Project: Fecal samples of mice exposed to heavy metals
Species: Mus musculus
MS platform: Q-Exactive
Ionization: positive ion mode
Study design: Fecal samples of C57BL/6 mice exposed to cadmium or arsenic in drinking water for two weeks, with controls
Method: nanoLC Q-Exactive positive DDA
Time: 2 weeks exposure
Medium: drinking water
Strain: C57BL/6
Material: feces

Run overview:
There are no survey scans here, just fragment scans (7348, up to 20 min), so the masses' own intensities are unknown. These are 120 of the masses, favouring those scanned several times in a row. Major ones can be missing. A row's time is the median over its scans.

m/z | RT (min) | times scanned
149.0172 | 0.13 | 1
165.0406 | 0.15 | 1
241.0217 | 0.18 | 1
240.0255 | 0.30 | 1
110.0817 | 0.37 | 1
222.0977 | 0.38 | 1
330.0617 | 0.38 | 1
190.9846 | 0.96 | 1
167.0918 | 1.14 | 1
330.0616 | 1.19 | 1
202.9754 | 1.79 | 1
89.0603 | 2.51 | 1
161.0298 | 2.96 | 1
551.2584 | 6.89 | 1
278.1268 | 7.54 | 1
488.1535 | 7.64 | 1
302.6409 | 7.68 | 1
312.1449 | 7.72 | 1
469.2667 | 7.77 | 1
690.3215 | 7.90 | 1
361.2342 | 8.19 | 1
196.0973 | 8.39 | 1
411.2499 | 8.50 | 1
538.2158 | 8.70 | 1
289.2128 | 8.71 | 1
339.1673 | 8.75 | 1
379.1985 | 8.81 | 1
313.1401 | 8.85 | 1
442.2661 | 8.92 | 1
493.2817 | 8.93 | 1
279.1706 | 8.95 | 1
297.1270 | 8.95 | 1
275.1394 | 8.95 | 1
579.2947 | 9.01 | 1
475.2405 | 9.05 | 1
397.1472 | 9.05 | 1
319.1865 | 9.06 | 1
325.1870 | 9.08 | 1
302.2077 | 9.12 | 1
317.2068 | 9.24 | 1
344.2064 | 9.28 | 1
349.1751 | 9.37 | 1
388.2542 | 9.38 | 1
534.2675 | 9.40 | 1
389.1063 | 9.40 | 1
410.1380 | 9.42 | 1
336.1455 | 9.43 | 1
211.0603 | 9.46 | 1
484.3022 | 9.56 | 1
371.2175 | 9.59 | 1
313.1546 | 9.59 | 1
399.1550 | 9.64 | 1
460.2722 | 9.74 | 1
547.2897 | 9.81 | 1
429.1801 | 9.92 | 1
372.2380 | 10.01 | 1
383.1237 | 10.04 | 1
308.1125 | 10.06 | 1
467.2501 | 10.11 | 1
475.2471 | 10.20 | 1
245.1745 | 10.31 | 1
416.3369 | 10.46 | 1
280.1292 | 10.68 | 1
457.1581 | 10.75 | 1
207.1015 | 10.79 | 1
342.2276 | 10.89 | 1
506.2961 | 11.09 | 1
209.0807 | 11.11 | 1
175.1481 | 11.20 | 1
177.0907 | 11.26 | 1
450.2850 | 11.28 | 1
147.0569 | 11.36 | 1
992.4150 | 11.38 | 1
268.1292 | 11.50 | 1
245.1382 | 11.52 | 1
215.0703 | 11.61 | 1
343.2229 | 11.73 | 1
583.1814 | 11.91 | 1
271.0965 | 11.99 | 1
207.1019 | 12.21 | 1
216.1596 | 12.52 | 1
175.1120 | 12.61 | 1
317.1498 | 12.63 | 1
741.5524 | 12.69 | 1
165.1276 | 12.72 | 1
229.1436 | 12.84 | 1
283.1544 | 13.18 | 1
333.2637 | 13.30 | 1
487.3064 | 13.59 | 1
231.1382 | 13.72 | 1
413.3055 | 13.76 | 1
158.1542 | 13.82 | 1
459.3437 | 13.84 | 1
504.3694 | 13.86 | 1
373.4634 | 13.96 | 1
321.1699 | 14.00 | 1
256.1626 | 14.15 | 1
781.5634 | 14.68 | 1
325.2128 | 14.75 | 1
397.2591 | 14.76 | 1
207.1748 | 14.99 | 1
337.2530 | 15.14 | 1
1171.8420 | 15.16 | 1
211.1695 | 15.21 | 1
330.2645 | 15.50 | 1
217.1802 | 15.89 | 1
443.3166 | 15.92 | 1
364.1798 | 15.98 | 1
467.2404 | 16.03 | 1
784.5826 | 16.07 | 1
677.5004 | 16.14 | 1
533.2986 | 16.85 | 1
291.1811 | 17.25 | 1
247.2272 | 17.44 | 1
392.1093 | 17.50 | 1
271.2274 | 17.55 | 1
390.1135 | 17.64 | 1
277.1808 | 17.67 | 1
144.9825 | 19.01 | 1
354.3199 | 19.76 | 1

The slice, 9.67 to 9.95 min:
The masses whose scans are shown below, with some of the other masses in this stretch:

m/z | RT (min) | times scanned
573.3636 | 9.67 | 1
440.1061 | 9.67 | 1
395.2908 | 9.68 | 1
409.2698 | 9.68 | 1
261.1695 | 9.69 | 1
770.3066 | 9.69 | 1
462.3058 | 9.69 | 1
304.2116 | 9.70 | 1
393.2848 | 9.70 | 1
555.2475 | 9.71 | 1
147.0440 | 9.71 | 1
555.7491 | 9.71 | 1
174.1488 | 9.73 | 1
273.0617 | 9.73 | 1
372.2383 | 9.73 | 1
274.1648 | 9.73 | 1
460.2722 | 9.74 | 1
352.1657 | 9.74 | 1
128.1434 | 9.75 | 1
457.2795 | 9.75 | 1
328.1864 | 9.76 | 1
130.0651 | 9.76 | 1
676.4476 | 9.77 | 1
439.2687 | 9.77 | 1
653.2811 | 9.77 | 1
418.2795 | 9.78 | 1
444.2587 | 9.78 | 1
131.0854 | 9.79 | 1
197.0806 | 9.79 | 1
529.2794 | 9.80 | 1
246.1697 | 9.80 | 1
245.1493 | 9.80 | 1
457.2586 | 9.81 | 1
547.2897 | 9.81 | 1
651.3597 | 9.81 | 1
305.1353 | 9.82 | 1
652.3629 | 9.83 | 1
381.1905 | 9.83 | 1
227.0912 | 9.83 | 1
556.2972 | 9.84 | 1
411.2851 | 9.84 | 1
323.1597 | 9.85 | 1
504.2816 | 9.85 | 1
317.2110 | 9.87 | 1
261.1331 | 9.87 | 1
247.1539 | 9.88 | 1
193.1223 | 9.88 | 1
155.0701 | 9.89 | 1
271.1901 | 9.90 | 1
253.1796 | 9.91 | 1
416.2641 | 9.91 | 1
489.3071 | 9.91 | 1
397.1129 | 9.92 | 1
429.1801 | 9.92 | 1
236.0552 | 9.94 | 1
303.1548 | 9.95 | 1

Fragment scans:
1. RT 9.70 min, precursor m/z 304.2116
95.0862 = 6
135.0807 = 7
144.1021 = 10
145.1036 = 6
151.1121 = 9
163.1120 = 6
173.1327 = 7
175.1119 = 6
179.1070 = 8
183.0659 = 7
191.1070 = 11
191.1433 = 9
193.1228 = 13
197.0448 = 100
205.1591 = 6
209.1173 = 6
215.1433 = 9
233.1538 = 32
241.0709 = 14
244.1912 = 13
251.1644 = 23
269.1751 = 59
Ion C15H30NO5+, likely [M+NH4]+ of C15H26O5; structure open.
Peak assignments:
95.0862 C7H11+
135.0807 C9H11O+
151.1121 C10H15O+
163.1120 C11H15O+
173.1327 C13H17+
175.1119 C12H15O+
191.1070 C12H15O2+
191.1433 C13H19O+
193.1228 C12H17O2+
205.1591 C14H21O+
209.1173 C12H17O3+
215.1433 C15H19O+
233.1538 C15H21O2+
244.1912 C13H26NO3+ loss of C2H4O2
251.1644 C15H23O3+ loss of 2 H2O + NH3
269.1751 C15H25O4+ loss of H2O + NH3

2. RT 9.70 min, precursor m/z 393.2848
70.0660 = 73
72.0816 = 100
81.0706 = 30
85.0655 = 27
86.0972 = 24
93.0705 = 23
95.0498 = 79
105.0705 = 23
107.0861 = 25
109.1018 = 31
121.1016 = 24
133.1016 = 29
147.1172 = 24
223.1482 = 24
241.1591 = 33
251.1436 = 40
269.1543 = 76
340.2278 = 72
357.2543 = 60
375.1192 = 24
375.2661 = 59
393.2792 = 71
By mass alone: 147.1172 C11H15+, 133.1016 C10H13+, 121.1016 C9H13+, 109.1018 C8H13+, 107.0861 C8H11+, 105.0705 C8H9+, 95.0498 C6H7O+, 93.0705 C7H9+, 86.0972 C5H12N+, 85.0655 C5H9O+, 81.0706 C6H9+, 72.0816 C4H10N+, 70.0660 C4H8N+. Commonly read as 86.0972 (leucine or isoleucine immonium), 70.0660 (proline immonium), though other structures fit. Formula: undetermined. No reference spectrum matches.

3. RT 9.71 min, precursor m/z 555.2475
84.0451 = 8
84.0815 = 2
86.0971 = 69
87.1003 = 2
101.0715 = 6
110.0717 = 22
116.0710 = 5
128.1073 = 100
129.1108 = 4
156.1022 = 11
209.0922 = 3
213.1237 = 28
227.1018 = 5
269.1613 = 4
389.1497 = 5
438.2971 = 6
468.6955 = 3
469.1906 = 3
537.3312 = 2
By mass alone: 101.0715 C4H9N2O+, 86.0971 C5H12N+, 84.0451 C4H6NO+. Commonly read as 86.0971 (leucine or isoleucine immonium), though other structures fit. Formula: undetermined. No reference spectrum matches.

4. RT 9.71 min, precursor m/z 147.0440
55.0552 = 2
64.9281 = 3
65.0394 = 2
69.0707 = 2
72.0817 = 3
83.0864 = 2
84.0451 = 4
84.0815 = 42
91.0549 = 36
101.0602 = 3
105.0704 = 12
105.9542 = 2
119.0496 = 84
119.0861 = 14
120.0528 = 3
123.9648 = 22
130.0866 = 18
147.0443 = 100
Mass differences fit CO to 119.0496. By mass alone: 91.0549 C7H7+, 84.0815 C5H10N+. Commonly read as 91.0549 (benzyl or tropylium), 84.0815 (lysine or pipecolate immonium), though other structures fit. Formula: undetermined. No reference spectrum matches.

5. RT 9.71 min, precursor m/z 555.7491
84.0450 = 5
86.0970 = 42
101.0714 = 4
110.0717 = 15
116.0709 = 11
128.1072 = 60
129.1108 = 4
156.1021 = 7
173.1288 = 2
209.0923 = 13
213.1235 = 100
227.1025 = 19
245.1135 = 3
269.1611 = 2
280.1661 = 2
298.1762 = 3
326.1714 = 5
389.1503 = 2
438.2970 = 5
By mass alone: 116.0709 C5H10NO2+, 110.0717 C5H8N3+, 86.0970 C5H12N+, 84.0450 C4H6NO+. Commonly read as 86.0970 (leucine or isoleucine immonium), though other structures fit. Formula: undetermined. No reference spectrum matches.

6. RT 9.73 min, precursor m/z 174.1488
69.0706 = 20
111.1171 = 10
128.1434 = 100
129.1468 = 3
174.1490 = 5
Ion C9H20NO2+, likely [M+H]+ of C9H19NO2; structure open.
Ranked candidates for C9H19NO2 [M+H]+:
2-Amino-7-methyloctanoic acid, CC(C)CCCCC(N)C(=O)O (0.07)
2-Aminononanoic acid, CCCCCCCC(N)C(=O)O (0.06)
something else (0.87)
Peak assignments:
69.0706 C5H9+
111.1171 C8H15+ loss of CH5NO2
128.1434 C8H18N+ loss of CH2O2
174.1490 C9H20NO2+ (precursor)

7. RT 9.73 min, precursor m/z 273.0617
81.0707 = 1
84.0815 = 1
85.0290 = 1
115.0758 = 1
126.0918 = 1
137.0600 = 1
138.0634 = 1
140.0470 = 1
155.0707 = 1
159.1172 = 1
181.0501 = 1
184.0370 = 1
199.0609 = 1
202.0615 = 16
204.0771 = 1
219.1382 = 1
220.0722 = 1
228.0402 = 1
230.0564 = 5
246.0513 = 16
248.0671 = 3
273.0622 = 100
Mass differences fit HCN to 246.0513, HNCO to 230.0564. Ranked ion formulas (unconfirmed): C12H9N4O4+, score 0.20. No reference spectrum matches.

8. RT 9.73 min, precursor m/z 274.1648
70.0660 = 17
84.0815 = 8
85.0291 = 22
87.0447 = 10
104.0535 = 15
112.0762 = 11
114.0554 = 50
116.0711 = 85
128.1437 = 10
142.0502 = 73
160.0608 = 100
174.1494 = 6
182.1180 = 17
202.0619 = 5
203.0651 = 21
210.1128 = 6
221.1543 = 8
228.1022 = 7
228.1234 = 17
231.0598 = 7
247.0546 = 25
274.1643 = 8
Ion C13H24NO5+, likely [M+H]+ of C13H23NO5; structure open.
Peak assignments:
70.0660 C4H8N+
84.0815 C5H10N+
85.0291 C4H5O2+
87.0447 C4H7O2+
112.0762 C6H10NO+
114.0554 C5H8NO2+
116.0711 C5H10NO2+
128.1437 C8H18N+
142.0502 C6H8NO3+
160.0608 C6H10NO4+
174.1494 C9H20NO2+
182.1180 C10H16NO2+ loss of C3H8O3
210.1128 C11H16NO3+
228.1234 C11H18NO4+ loss of C2H6O
274.1643 C13H24NO5+ (precursor)

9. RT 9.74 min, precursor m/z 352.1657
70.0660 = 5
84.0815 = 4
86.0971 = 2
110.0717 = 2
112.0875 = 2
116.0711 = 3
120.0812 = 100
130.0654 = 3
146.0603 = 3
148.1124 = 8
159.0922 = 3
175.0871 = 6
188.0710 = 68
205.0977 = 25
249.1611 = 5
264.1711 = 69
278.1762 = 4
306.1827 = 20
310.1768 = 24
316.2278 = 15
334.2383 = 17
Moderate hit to H-phe-trp-oh, NC(Cc1ccccc1)C(=O)NC(Cc1c[nH]c2ccccc12)C(=O)O; C20H21N3O3 as [M+H]+. The formula is firmer than the structure.
Peak assignments:
120.0812 C8H10N+
130.0654 C9H8N+
146.0603 C9H8NO+
159.0922 C10H11N2+
175.0871 C10H11N2O+
188.0710 C11H10NO2+
205.0977 C11H13N2O2+

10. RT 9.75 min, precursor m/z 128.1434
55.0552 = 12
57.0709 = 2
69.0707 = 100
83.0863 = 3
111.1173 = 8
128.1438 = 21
Composition C8H18N+; not identified further.
Peak assignments:
55.0552 C4H7+ loss of C4H11N
69.0707 C5H9+ loss of C3H9N
111.1173 C8H15+ loss of NH3
128.1438 C8H18N+ (precursor)

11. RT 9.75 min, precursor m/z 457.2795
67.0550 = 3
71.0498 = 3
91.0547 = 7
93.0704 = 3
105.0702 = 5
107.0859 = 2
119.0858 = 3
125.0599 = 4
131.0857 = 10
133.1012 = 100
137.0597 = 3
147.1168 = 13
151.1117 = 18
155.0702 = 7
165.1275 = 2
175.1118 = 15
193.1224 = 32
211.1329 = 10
Ion formula probably C24H41O8+.
Peak assignments:
91.0547 C7H7+
105.0702 C8H9+
125.0599 C7H9O2+
131.0857 C10H11+
133.1012 C10H13+
147.1168 C11H15+
151.1117 C10H15O+
155.0702 C8H11O3+
175.1118 C12H15O+
193.1224 C12H17O2+
211.1329 C12H19O3+

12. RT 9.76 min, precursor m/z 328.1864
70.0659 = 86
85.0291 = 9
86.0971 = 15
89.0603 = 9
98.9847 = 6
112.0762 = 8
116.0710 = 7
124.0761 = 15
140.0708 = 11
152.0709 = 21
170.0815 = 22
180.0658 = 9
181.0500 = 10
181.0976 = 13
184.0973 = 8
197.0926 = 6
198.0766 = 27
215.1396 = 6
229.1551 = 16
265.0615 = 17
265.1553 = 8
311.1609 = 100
Composition C15H26N3O5+; not identified further.
Peak assignments:
70.0659 C4H8N+
85.0291 C4H5O2+
86.0971 C5H12N+
89.0603 C4H9O2+
112.0762 C6H10NO+
116.0710 C5H10NO2+
124.0761 C7H10NO+
140.0708 C7H10NO2+
152.0709 C8H10NO2+
170.0815 C8H12NO3+
180.0658 C9H10NO3+
181.0500 C9H9O4+
181.0976 C9H13N2O2+
184.0973 C9H14NO3+
197.0926 C9H13N2O3+
198.0766 C9H12NO4+
215.1396 C10H19N2O3+
229.1551 C11H21N2O3+ loss of C4H5NO2
265.1553 C14H21N2O3+ loss of CH5NO2
311.1609 C15H23N2O5+ loss of NH3

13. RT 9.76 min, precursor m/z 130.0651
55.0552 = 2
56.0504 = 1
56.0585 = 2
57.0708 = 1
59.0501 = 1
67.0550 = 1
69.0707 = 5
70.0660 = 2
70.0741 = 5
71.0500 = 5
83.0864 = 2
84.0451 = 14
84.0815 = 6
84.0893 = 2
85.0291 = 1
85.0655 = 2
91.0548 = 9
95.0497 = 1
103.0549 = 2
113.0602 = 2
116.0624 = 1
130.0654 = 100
Ion formula probably C9H8N+.

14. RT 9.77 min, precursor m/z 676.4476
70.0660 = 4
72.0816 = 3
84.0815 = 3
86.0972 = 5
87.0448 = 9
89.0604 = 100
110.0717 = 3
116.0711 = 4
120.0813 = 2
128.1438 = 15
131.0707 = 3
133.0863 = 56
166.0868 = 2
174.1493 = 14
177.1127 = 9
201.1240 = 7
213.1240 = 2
By mass alone: 128.1438 C8H18N+, 89.0604 C4H9O2+, 87.0448 C4H7O2+, 86.0972 C5H12N+. Commonly read as 89.0604 (polyethylene glycol unit), though other structures fit. Formula: undetermined. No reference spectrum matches.

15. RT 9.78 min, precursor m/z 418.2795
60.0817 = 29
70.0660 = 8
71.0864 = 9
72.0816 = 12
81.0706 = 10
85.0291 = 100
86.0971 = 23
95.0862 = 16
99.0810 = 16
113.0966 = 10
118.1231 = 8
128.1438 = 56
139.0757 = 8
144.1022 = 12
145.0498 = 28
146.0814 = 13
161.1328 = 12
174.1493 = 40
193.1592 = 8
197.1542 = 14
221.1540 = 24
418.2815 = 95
A weak lead: CAR 14:1;O3, C21H39NO7, [M+H]+.
Peak assignments:
60.0817 C3H10N+
70.0660 C4H8N+
71.0864 C5H11+
72.0816 C4H10N+
81.0706 C6H9+
85.0291 C4H5O2+
86.0971 C5H12N+
95.0862 C7H11+
99.0810 C6H11O+
113.0966 C7H13O+
118.1231 C6H16NO+
128.1438 C8H18N+
139.0757 C8H11O2+
144.1022 C7H14NO2+
145.0498 C6H9O4+
146.0814 C6H12NO3+
161.1328 C12H17+
174.1493 C9H20NO2+
193.1592 C13H21O+
197.1542 C12H21O2+
221.1540 C14H21O2+
418.2815 C21H40NO7+ (precursor)

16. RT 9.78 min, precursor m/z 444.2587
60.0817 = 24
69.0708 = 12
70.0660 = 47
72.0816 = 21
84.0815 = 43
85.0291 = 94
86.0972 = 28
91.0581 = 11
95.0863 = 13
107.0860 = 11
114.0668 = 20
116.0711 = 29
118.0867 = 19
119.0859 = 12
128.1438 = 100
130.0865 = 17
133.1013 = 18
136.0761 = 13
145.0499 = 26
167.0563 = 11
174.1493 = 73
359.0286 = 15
Ranked ion formulas (unconfirmed): C22H38NO8+, score 0.52. If C22H38NO8+: peaks explained: 174.1493 C9H20NO2+, 167.0563 C5H11O6+, 145.0499 C6H9O4+, 133.1013 C10H13+, 119.0859 C9H11+, 107.0860 C8H11+, 95.0863 C7H11+, 85.0291 C4H5O2+, 69.0708 C5H9+. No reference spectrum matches.

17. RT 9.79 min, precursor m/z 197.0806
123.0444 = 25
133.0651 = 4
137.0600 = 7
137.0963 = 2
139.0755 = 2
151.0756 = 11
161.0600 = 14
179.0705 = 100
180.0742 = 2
Ion C10H13O4+, likely [M+H]+ of C10H12O4; structure open.
Peak assignments:
123.0444 C7H7O2+ loss of C3H6O2
137.0600 C8H9O2+ loss of C2H4O2
151.0756 C9H11O2+ loss of CH2O2
161.0600 C10H9O2+ loss of 2 H2O
179.0705 C10H11O3+ loss of H2O

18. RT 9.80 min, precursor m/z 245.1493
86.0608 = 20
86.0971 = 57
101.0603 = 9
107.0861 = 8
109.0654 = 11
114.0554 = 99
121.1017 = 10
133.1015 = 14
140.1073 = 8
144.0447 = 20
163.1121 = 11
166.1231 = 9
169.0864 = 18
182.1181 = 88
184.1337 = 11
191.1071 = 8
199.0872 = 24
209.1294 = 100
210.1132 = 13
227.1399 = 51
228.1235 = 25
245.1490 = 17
Ion C11H21N2O4+, likely [M+H]+ of C11H20N2O4; structure open.
Peak assignments:
86.0608 C4H8NO+
86.0971 C5H12N+
101.0603 C5H9O2+
107.0861 C8H11+
109.0654 C7H9O+
114.0554 C5H8NO2+
121.1017 C9H13+
133.1015 C10H13+
140.1073 C8H14NO+
166.1231 C10H16NO+ loss of CH5NO3
169.0864 C9H13O3+ loss of C2H8N2O
182.1181 C10H16NO2+ loss of CH5NO2
184.1337 C10H18NO2+ loss of CH3NO2
209.1294 C11H17N2O2+ loss of 2 H2O
210.1132 C11H16NO3+ loss of H2O + NH3
227.1399 C11H19N2O3+ loss of H2O
228.1235 C11H18NO4+ loss of NH3
245.1490 C11H21N2O4+ (precursor)

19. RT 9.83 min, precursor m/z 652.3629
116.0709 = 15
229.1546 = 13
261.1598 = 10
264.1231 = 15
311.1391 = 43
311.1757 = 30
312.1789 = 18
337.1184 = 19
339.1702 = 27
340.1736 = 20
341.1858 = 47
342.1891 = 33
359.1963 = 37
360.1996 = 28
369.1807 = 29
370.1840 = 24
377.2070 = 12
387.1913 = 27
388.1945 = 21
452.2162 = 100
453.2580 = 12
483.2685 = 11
Ion C32H51N4O10+, likely [M+H]+ of C32H50N4O10; structure open. The selected precursor is its M+1 isotope peak.

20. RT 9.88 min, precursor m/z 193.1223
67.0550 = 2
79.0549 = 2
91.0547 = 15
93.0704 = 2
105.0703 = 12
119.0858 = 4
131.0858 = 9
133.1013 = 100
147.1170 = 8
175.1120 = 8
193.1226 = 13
Composition C12H17O2+; not identified further.
Peak assignments:
91.0547 C7H7+
105.0703 C8H9+ loss of C4H8O2
131.0858 C10H11+ loss of C2H6O2
133.1013 C10H13+ loss of C2H4O2
147.1170 C11H15+ loss of CH2O2
175.1120 C12H15O+ loss of H2O
193.1226 C12H17O2+ (precursor)

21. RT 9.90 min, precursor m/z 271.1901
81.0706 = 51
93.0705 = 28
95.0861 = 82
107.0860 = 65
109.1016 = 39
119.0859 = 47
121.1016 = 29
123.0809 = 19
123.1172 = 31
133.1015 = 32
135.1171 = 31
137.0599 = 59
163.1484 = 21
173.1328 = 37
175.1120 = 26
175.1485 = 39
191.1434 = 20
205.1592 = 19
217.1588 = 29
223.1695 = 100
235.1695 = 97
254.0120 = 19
Mass differences fit 2 H2O to 235.1695, 3 H2O to 217.1588. By mass alone: 163.1484 C12H19+, 135.1171 C10H15+, 123.1172 C9H15+, 121.1016 C9H13+, 109.1016 C8H13+, 107.0860 C8H11+, 95.0861 C7H11+, 93.0705 C7H9+, 81.0706 C6H9+. Formula: undetermined. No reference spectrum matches.

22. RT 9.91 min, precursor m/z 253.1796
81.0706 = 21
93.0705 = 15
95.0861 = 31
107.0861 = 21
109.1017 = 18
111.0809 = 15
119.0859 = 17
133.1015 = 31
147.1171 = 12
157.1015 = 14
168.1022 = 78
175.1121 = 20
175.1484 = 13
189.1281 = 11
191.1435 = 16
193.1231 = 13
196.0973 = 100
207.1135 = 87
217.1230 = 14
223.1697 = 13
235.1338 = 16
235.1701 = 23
Ion C15H25O3+, likely [M+H]+ of C15H24O3; structure open.
Peak assignments:
81.0706 C6H9+
93.0705 C7H9+
95.0861 C7H11+
107.0861 C8H11+
109.1017 C8H13+
111.0809 C7H11O+
119.0859 C9H11+
133.1015 C10H13+
147.1171 C11H15+
157.1015 C12H13+
175.1121 C12H15O+
175.1484 C13H19+ loss of C2H6O3
189.1281 C13H17O+
191.1435 C13H19O+ loss of C2H6O2
193.1231 C12H17O2+ loss of C3H8O
223.1697 C14H23O2+ loss of CH2O
235.1701 C15H23O2+ loss of H2O

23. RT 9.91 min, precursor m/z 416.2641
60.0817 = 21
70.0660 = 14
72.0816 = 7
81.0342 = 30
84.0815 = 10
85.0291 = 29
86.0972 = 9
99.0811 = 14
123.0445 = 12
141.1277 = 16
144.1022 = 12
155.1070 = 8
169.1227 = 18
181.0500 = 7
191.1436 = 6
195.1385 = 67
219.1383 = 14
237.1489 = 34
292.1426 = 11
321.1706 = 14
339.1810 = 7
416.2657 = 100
Ion formula probably C21H38NO7+.
Peak assignments:
60.0817 C3H10N+
70.0660 C4H8N+
72.0816 C4H10N+
81.0342 C5H5O+
84.0815 C5H10N+
85.0291 C4H5O2+
86.0972 C5H12N+
99.0811 C6H11O+
123.0445 C7H7O2+
141.1277 C9H17O+
144.1022 C7H14NO2+
155.1070 C9H15O2+
169.1227 C10H17O2+
181.0500 C9H9O4+
191.1436 C13H19O+
195.1385 C12H19O2+
219.1383 C14H19O2+
237.1489 C14H21O3+
321.1706 C18H25O5+
339.1810 C18H27O6+
416.2657 C21H38NO7+ (precursor)

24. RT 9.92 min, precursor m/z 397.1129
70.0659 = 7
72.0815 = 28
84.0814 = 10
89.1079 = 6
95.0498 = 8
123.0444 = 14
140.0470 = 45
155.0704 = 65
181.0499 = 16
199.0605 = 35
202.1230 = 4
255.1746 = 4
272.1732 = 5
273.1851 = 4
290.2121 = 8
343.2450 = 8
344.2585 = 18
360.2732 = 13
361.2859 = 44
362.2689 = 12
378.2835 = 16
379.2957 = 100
By mass alone: 95.0498 C6H7O+, 89.1079 C4H13N2+, 84.0814 C5H10N+, 72.0815 C4H10N+, 70.0659 C4H8N+. Formula: undetermined. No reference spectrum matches.

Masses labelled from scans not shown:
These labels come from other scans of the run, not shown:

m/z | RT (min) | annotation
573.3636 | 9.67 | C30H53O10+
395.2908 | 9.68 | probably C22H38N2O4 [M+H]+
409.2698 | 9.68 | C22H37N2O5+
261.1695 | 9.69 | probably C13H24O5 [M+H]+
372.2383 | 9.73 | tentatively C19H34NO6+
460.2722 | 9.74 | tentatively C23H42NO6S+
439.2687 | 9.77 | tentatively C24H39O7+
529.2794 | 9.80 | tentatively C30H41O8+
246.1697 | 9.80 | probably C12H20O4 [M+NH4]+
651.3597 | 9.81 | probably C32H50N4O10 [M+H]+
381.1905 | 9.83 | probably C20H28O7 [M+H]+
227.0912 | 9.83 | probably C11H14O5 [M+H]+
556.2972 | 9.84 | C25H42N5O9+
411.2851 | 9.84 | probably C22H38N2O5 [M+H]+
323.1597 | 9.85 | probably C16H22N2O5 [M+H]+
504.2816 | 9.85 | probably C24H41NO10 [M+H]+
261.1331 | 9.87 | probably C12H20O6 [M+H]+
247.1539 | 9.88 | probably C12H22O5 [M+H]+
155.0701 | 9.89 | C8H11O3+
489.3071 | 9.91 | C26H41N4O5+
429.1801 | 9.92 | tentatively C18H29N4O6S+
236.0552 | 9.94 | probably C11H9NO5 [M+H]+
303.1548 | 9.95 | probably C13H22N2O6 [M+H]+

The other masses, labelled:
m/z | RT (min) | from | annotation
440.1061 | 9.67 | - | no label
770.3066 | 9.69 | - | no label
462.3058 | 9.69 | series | likely an ethoxylated polymer, one of a series with steps of C2H4O
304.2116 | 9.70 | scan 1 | probably C15H26O5 [M+NH4]+
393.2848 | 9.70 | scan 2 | no label
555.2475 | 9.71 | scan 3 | no label
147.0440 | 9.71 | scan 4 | no label
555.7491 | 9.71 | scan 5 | no label
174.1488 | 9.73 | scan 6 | probably C9H19NO2 [M+H]+
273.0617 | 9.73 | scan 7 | no label
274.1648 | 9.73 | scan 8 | probably C13H23NO5 [M+H]+
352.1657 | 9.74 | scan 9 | tentatively H-phe-trp-oh or an isomer, C20H21N3O3 [M+H]+
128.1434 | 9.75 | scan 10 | C8H18N+
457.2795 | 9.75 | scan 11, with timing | probably [2M+H]+ of the molecule that gives 246.1697 (C12H20O4)
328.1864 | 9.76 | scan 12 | C15H26N3O5+
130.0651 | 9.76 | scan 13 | tentatively C9H8N+
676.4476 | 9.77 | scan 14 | no label
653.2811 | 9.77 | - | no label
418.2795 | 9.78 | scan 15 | tentatively CAR 14:1;O3, C21H39NO7 [M+H]+, though it lies in a PEG-type series
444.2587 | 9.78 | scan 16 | no label
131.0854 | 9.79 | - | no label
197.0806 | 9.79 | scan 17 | probably C10H12O4 [M+H]+
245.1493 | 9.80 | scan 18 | probably C11H20N2O4 [M+H]+
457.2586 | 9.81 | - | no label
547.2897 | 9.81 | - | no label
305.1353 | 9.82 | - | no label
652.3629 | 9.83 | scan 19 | perhaps an isotope peak of C32H51N4O10+
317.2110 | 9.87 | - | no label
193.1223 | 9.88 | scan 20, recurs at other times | C12H17O2+ (perhaps background, or a peak's tail)
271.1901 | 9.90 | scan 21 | no label
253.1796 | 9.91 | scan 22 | probably C15H24O3 [M+H]+
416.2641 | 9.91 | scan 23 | tentatively C21H38NO7+
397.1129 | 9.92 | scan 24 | no label

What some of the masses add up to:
- At 9.80 min, 2 masses probably come from one molecule, C12H20O4: 246.1697 [M+NH4]+ and 457.2795 [2M+H]+.